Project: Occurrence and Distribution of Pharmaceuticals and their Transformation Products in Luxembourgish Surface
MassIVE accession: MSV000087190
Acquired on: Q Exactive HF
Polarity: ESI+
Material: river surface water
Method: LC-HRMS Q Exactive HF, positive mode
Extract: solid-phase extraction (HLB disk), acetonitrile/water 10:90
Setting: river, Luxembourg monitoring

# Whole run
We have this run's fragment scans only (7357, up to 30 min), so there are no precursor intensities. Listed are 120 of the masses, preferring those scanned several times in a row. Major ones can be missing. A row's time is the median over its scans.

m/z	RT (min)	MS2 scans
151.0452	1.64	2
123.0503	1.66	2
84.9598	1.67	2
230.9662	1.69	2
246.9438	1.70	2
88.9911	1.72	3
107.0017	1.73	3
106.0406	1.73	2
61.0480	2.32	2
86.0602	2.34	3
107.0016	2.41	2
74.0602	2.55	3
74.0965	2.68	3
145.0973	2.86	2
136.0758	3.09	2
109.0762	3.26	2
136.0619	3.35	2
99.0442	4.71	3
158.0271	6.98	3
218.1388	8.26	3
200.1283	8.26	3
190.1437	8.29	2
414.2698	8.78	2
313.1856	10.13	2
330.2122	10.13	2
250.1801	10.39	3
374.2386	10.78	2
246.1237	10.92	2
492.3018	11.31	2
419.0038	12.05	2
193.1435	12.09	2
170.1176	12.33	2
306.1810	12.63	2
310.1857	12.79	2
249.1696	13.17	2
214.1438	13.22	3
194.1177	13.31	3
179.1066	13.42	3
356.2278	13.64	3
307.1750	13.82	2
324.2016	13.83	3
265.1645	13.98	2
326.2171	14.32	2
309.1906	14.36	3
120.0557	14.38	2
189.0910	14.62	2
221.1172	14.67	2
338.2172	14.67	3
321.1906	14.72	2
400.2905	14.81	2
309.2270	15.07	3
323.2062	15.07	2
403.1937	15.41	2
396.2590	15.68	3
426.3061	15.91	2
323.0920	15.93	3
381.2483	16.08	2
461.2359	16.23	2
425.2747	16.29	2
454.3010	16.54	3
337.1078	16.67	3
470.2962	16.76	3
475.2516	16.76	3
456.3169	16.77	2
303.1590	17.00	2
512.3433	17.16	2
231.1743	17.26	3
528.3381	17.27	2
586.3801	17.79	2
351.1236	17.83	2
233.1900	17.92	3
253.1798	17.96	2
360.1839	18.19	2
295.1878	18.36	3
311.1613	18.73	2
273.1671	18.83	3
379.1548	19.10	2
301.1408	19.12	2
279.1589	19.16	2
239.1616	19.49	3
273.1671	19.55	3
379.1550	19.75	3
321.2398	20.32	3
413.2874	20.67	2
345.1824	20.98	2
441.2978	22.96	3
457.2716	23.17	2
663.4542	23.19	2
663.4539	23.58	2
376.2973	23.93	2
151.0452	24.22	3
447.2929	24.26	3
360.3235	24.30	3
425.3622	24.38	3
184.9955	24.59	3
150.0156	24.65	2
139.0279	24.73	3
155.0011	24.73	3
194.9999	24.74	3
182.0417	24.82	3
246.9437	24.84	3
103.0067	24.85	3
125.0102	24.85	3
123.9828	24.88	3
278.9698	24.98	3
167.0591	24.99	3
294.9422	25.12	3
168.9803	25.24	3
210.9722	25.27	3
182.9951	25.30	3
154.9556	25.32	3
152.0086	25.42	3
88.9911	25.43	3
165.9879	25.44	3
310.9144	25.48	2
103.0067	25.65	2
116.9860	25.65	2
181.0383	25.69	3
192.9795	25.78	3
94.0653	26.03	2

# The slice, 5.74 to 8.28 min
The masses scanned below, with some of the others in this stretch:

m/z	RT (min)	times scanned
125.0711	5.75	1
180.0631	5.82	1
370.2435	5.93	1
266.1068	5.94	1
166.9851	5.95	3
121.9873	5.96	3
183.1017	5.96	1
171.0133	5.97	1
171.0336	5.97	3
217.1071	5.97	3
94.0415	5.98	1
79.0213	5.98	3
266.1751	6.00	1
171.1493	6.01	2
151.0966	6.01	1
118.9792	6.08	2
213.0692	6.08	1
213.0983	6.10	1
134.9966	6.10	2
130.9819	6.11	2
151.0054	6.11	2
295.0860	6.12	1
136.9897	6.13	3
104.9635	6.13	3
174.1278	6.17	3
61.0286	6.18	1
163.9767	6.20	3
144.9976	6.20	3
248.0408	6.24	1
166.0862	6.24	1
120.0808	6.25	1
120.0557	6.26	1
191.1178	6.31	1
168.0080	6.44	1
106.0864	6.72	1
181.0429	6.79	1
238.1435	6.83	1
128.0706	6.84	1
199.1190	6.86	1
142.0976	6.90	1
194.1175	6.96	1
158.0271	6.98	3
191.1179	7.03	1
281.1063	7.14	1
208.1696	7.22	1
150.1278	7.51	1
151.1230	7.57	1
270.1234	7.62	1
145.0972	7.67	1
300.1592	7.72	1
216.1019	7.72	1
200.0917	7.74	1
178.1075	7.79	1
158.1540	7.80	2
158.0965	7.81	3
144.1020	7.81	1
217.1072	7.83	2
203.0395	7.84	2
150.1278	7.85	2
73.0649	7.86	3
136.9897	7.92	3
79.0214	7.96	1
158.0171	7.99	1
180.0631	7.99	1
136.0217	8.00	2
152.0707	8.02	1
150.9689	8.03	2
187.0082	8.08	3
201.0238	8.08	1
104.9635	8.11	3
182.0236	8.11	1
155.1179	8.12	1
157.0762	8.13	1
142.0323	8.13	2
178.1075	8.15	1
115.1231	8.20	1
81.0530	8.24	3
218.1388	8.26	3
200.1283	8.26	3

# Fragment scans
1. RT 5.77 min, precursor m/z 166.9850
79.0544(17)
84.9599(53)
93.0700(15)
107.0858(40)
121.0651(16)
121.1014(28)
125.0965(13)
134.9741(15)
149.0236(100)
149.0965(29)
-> Unassigned.

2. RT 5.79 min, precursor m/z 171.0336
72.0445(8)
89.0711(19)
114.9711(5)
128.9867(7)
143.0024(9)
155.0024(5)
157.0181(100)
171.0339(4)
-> Reads as calcium adduct ion (CaC7H10NNa+).

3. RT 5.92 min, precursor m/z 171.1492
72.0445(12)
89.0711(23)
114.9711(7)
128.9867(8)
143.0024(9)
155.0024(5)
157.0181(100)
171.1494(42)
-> Best ion formula, uncertain: C9H19N2O+. Much of the strong signal is not assigned to this ion.

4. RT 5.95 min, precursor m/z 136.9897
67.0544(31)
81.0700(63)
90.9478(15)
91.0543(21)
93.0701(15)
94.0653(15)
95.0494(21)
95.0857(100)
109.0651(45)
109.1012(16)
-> Precursor loses C2H6O to 90.9478.

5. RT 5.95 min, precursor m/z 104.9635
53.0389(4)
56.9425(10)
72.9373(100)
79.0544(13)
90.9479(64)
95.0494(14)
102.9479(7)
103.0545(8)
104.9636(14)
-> Reads as iron adduct ion (FeCH5O2+).

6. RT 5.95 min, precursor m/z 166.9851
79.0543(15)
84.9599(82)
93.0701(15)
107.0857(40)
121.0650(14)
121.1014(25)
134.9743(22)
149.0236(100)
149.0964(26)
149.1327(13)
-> Unassigned.

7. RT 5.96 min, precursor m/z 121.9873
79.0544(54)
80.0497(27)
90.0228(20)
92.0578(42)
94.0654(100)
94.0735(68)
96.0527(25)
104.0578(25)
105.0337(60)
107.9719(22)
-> No confident match or formula.

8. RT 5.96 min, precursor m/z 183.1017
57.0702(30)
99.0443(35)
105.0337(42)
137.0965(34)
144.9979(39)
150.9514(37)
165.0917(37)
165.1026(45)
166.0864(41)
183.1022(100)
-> C10H15O3+; most likely C10H14O3 as [M+H]+. No structure assigned.

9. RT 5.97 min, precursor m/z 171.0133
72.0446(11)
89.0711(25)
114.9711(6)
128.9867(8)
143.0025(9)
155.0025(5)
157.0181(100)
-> No confident match or formula.

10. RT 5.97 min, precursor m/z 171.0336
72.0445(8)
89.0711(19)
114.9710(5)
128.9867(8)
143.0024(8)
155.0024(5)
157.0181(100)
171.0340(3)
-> Reads as calcium adduct ion (CaC7H10NNa+).

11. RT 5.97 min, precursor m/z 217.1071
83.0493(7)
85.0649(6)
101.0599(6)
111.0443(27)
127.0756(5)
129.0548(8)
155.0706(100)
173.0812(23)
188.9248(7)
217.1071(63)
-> [M+H]+ of C10H16O5; a weak lead is Lactone G (AA-DEG), O=C1CCCCC(=O)OCCOCCO1 or something close to it.
Peak formulas, by exact mass:
83.0493 C5H7O+ (C5H10O4 lost)
85.0649 C5H9O+ (C5H8O4 lost)
101.0599 C5H9O2+ (C5H8O3 lost)
111.0443 C6H7O2+ (C4H10O3 lost)
127.0756 C7H11O2+ (C3H6O3 lost)
129.0548 C6H9O3+ (C4H8O2 lost)
155.0706 C8H11O3+ (C2H6O2 lost)
173.0812 C8H13O4+ (C2H4O lost)
217.1071 C10H17O5+ (precursor)
Chance of each structure for C10H16O5 [M+H]+:
Lactone G (AA-DEG), O=C1CCCCC(=O)OCCOCCO1 (0.46)
other (0.54)

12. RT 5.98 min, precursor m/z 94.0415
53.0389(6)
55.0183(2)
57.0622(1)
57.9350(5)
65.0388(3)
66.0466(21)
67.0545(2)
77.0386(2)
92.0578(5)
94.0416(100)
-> Precursor loses CO to 66.0466. Low-mass fragments fit 77.0386 C6H5+, 65.0388 C5H5+, 55.0183 C3H3O+, 53.0389 C4H5+.

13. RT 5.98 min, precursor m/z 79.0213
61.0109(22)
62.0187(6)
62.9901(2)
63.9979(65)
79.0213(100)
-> [M+H]+ of C2H6OS: Dimethyl sulfoxide, C[S+](C)[O-].
Peak formulas, by exact mass:
61.0109 C2H5S+ (H2O lost)
79.0213 C2H7OS+ (precursor)
Chance of each structure for C2H6OS [M+H]+:
Dimethyl sulfoxide, C[S+](C)[O-] (0.90)
other (0.10)

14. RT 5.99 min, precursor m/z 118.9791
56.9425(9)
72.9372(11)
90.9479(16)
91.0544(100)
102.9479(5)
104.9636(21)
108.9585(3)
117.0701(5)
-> Precursor loses C2H4 to 90.9479, C2H6O to 72.9372.

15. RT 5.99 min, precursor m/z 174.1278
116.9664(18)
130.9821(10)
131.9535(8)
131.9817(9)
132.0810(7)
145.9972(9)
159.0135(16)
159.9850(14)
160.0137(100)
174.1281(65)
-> Best ion formula, uncertain: C12H16N+. Another ion of the same compound would help confirm this. Much of the strong signal is not assigned to this ion.

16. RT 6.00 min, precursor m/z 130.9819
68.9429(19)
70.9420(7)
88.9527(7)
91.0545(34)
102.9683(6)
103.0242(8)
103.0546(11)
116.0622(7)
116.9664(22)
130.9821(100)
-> Unknown.

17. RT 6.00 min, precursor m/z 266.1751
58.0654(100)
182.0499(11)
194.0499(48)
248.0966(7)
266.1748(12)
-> Best ion formula, uncertain: C15H24NO3+.
Peak formulas, by exact mass:
58.0654 C3H8N+
266.1748 C15H24NO3+ (precursor)
Chance of each structure for C15H23NO3 [M+H]+:
3-[(dimethylamino)methyl]-4-(3-methoxyphenyl)oxan-4-ol, COc1cccc(C2(O)CCOCC2CN(C)C)c1 (0.13)
other (0.87)

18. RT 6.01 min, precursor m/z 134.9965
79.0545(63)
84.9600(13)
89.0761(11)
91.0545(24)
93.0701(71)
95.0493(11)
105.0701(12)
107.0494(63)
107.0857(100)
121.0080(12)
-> Unassigned.

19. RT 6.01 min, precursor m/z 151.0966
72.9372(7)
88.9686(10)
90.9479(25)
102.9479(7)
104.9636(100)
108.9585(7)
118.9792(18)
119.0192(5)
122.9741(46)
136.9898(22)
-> C6H15O4+; most likely C6H14O4 as [M+H]+. No structure assigned. Much of the strong signal is not assigned to this ion.

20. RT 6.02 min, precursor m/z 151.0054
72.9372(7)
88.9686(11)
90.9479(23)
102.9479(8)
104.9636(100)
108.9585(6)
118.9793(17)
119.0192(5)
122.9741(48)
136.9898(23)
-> Likely inorganic or metal-containing ion.

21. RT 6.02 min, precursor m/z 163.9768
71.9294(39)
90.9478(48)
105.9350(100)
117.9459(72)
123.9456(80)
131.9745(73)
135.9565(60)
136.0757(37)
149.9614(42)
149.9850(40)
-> Likely inorganic or metal-containing ion.

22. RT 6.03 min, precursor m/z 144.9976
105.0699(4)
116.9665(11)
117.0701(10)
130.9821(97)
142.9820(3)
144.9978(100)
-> Likely inorganic or metal-containing ion.

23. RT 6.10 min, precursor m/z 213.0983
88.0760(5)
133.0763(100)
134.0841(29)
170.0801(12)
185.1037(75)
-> Best ion formula, uncertain: C8H13N4O3+.

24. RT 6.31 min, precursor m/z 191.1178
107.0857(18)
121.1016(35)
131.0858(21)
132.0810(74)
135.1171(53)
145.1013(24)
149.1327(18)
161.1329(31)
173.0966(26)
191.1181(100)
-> Best ion formula, uncertain: C11H15N2O+.
Peak formulas, by exact mass:
107.0857 C8H11+ (C3H4N2O lost)
121.1016 C9H13+ (C2H2N2O lost)
131.0858 C10H11+ (CH4N2O lost)
132.0810 C9H10N+ (C2H5NO lost)
135.1171 C10H15+ (CN2O lost)
191.1181 C11H15N2O+ (precursor)

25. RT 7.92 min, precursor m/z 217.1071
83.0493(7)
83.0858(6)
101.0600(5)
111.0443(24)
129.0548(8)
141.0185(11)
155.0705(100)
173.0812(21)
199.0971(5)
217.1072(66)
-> C10H17O5+; most likely C10H16O5 as [M+H]+. No structure assigned.
Peak formulas, by exact mass:
83.0493 C5H7O+ (C5H10O4 lost)
83.0858 C6H11+ (C4H6O5 lost)
101.0600 C5H9O2+ (C5H8O3 lost)
111.0443 C6H7O2+ (C4H10O3 lost)
129.0548 C6H9O3+ (C4H8O2 lost)
155.0705 C8H11O3+ (C2H6O2 lost)
173.0812 C8H13O4+ (C2H4O lost)
199.0971 C10H15O4+ (H2O lost)
217.1072 C10H17O5+ (precursor)
Chance of each structure:
Lactone G (AA-DEG), O=C1CCCCC(=O)OCCOCCO1 as [M+H]+ (0.21)
bis(2-hydroxyethyl) hexanedioate, O=C(CCCCC(=O)OCCO)OCCO as [M+H-H2O]+ (0.06)
other (0.73)

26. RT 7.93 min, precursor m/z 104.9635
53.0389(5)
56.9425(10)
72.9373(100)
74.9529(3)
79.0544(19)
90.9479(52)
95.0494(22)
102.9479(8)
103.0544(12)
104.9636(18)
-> Reads as iron adduct ion (FeCH5O2+).

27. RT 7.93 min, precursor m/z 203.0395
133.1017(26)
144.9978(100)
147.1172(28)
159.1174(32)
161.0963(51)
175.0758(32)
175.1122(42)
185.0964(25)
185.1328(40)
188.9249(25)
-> Unassigned.

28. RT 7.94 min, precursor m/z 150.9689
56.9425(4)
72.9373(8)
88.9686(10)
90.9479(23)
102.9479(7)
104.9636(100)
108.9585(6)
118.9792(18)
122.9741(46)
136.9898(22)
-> Likely inorganic or metal-containing ion.

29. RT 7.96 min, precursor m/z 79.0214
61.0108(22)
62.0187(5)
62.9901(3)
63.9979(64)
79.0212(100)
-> [M+H]+ of C2H6OS: Dimethyl sulfoxide, C[S+](C)[O-].
Peak formulas, by exact mass:
61.0108 C2H5S+ (H2O lost)
79.0212 C2H7OS+ (precursor)
Chance of each structure for C2H6OS [M+H]+:
Dimethyl sulfoxide, C[S+](C)[O-] (0.90)
other (0.10)

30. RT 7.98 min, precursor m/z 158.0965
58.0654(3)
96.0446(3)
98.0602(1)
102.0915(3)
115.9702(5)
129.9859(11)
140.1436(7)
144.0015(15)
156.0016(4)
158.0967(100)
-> Best ion formula, uncertain: C11H12N+. The call may need more than this one scan.

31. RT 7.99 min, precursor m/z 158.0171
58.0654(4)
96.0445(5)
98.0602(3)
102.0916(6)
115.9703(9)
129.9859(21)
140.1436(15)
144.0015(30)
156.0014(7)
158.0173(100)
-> Likely metal adduct ion.

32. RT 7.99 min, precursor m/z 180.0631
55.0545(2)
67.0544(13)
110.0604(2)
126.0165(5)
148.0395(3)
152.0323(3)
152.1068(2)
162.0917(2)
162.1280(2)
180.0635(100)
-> Best ion formula, uncertain: C7H9F3NO+.
Peak formulas, by exact mass:
55.0545 C4H7+ (C3H2F3NO lost)
67.0544 C5H7+ (C2H2F3NO lost)
110.0604 C6H8NO+ (CHF3 lost)
126.0165 C3H3F3NO+ (C4H6 lost)
152.0323 C5H5F3NO+ (C2H4 lost)
180.0635 C7H9F3NO+ (precursor)
Chance of each structure for C7H8F3NO [M+H]+:
O=C(N1C=CCCC1)C(F)(F)F (in silico) (0.13)
other (0.87)

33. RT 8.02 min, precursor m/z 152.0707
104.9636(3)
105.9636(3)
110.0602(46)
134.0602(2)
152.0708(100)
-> Likely Acetaminophen, CC(=O)Nc1ccc(O)cc1 (C8H9NO2, [M+H]+).
Peak formulas, by exact mass:
110.0602 C6H8NO+ (C2H2O lost)
134.0602 C8H8NO+ (H2O lost)
152.0708 C8H10NO2+ (precursor)
Chance of each structure for C8H9NO2 [M+H]+:
Acetaminophen, CC(=O)Nc1ccc(O)cc1 (0.72)
2-Acetamidophenol, CC(=O)Nc1ccccc1O (0.03)
other (0.25)

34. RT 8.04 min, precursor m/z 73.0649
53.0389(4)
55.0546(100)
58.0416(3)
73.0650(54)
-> C4H9O+; most likely C4H8O as [M+H]+. No structure assigned.
Peak formulas, by exact mass:
55.0546 C4H7+ (H2O lost)
73.0650 C4H9O+ (precursor)
Chance of each structure for C4H8O [M+H]+:
Butanone, CCC(C)=O (0.47)
2-methylpropanal, CC(C)C=O (0.11)
other (0.42)

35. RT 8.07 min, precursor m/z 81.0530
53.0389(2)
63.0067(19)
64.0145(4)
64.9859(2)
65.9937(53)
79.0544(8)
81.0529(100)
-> Best ion formula, uncertain: C5H6N+. The selected precursor is its M+1 isotope peak.

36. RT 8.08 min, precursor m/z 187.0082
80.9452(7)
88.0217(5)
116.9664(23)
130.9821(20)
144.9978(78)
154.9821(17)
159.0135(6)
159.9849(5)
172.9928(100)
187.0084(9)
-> Precursor loses CH4O to 154.9821, C2H2O to 144.9978.

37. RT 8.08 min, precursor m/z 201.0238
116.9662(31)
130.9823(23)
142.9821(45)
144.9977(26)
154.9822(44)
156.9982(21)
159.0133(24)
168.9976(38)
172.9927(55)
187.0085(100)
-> Precursor loses C2H4 to 172.9927, CH4O to 168.9976, C2H2O to 159.0133, C2H6O to 154.9822.

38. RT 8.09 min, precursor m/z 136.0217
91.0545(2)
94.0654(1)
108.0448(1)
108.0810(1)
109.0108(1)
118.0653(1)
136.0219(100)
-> Best ion formula, uncertain: C7H6NS+.

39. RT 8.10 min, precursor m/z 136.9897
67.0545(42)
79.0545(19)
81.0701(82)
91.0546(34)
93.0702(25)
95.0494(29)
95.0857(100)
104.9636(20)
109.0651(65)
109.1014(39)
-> Reads as iron adduct ion (FeC2H9O3+). This scan alone may not settle the call.

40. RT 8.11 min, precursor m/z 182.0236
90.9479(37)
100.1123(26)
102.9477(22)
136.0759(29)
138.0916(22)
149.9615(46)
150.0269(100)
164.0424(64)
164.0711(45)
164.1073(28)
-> Reads as iron adduct ion (FeC4H14O4+). This scan alone may not settle the call.

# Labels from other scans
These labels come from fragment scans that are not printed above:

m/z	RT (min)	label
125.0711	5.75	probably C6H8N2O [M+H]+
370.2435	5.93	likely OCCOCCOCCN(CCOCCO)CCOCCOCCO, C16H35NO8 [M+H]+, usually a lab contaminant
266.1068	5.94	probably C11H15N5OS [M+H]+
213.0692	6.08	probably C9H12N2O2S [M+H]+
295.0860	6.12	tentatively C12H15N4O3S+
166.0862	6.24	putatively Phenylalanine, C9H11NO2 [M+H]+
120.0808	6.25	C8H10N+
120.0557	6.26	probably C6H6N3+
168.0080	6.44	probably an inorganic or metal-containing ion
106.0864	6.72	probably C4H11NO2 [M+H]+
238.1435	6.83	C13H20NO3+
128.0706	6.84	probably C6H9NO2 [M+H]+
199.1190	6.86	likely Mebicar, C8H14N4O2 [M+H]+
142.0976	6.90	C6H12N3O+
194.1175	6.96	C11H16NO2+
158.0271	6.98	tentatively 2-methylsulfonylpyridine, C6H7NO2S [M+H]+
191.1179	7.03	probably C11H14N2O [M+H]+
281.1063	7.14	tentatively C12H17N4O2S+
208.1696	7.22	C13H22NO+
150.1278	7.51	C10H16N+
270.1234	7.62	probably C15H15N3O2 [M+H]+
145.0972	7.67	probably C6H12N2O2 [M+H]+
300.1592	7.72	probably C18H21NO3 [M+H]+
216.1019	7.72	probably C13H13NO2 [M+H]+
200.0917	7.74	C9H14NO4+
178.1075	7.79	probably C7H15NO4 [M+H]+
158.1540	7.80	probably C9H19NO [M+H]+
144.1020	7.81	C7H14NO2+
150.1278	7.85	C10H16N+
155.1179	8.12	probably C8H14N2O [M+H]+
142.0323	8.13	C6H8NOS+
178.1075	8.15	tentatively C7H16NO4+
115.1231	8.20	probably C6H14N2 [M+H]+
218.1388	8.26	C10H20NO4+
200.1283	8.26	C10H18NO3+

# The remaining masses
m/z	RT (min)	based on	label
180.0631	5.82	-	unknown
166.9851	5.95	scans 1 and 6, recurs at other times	unknown (perhaps background, or a peak's tail)
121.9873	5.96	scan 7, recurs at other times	unknown (perhaps background, or a peak's tail)
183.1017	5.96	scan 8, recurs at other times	probably C10H14O3 [M+H]+ (perhaps background, or a peak's tail)
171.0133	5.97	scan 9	unknown
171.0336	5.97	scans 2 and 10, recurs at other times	probably a calcium adduct ion (perhaps background, or a peak's tail)
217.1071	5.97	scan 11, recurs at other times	tentatively Lactone G (AA-DEG) or an isomer, C10H16O5 [M+H]+, usually a lab contaminant (perhaps background, or a peak's tail)
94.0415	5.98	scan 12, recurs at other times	unknown (perhaps background, or a peak's tail)
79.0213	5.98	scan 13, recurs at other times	Dimethyl sulfoxide, C2H6OS [M+H]+, usually a lab contaminant (perhaps background, or a peak's tail)
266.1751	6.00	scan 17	tentatively C15H24NO3+
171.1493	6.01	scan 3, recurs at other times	tentatively C9H19N2O+ (the spectrum may be mixed) (perhaps background, or a peak's tail)
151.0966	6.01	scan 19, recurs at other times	probably C6H14O4 [M+H]+ (the spectrum may be mixed) (perhaps background, or a peak's tail)
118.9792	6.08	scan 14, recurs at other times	unknown (perhaps background, or a peak's tail)
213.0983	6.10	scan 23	tentatively C8H13N4O3+
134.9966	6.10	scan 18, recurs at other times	unknown (perhaps background, or a peak's tail)
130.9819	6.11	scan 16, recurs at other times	unknown (perhaps background, or a peak's tail)
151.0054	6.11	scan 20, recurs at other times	probably an inorganic or metal-containing ion (perhaps background, or a peak's tail)
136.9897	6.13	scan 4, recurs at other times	unknown (perhaps background, or a peak's tail)
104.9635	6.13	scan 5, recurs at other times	probably an iron adduct ion (perhaps background, or a peak's tail)
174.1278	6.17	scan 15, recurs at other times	tentatively C12H16N+ (the spectrum may be mixed) (perhaps background, or a peak's tail)
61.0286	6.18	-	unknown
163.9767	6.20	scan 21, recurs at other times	probably an inorganic or metal-containing ion (perhaps background, or a peak's tail)
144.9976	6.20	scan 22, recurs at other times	probably an inorganic or metal-containing ion (perhaps background, or a peak's tail)
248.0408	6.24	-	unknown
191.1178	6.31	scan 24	tentatively C11H15N2O+
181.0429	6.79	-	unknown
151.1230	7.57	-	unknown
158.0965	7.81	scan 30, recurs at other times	tentatively C11H12N+ (perhaps background, or a peak's tail)
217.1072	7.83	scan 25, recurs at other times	probably C10H16O5 [M+H]+ (perhaps background, or a peak's tail)
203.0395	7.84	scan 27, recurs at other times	unknown (perhaps background, or a peak's tail)
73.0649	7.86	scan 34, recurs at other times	probably C4H8O [M+H]+ (perhaps background, or a peak's tail)
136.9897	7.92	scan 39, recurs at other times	probably an iron adduct ion (perhaps background, or a peak's tail)
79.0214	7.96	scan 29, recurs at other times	Dimethyl sulfoxide, C2H6OS [M+H]+, usually a lab contaminant (perhaps background, or a peak's tail)
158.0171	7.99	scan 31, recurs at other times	probably a metal adduct ion (perhaps background, or a peak's tail)
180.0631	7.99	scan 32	tentatively C7H9F3NO+
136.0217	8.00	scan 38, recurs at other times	tentatively C7H6NS+ (perhaps background, or a peak's tail)
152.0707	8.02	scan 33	likely Acetaminophen, C8H9NO2 [M+H]+
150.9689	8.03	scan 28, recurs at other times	probably an inorganic or metal-containing ion (perhaps background, or a peak's tail)
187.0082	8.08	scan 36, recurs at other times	unknown (perhaps background, or a peak's tail)
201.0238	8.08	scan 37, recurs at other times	unknown (perhaps background, or a peak's tail)
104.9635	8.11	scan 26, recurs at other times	probably an iron adduct ion (perhaps background, or a peak's tail)
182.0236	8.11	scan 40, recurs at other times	probably an iron adduct ion (perhaps background, or a peak's tail)
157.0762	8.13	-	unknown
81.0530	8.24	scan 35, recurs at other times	perhaps an isotope peak of C5H6N+ (perhaps background, or a peak's tail)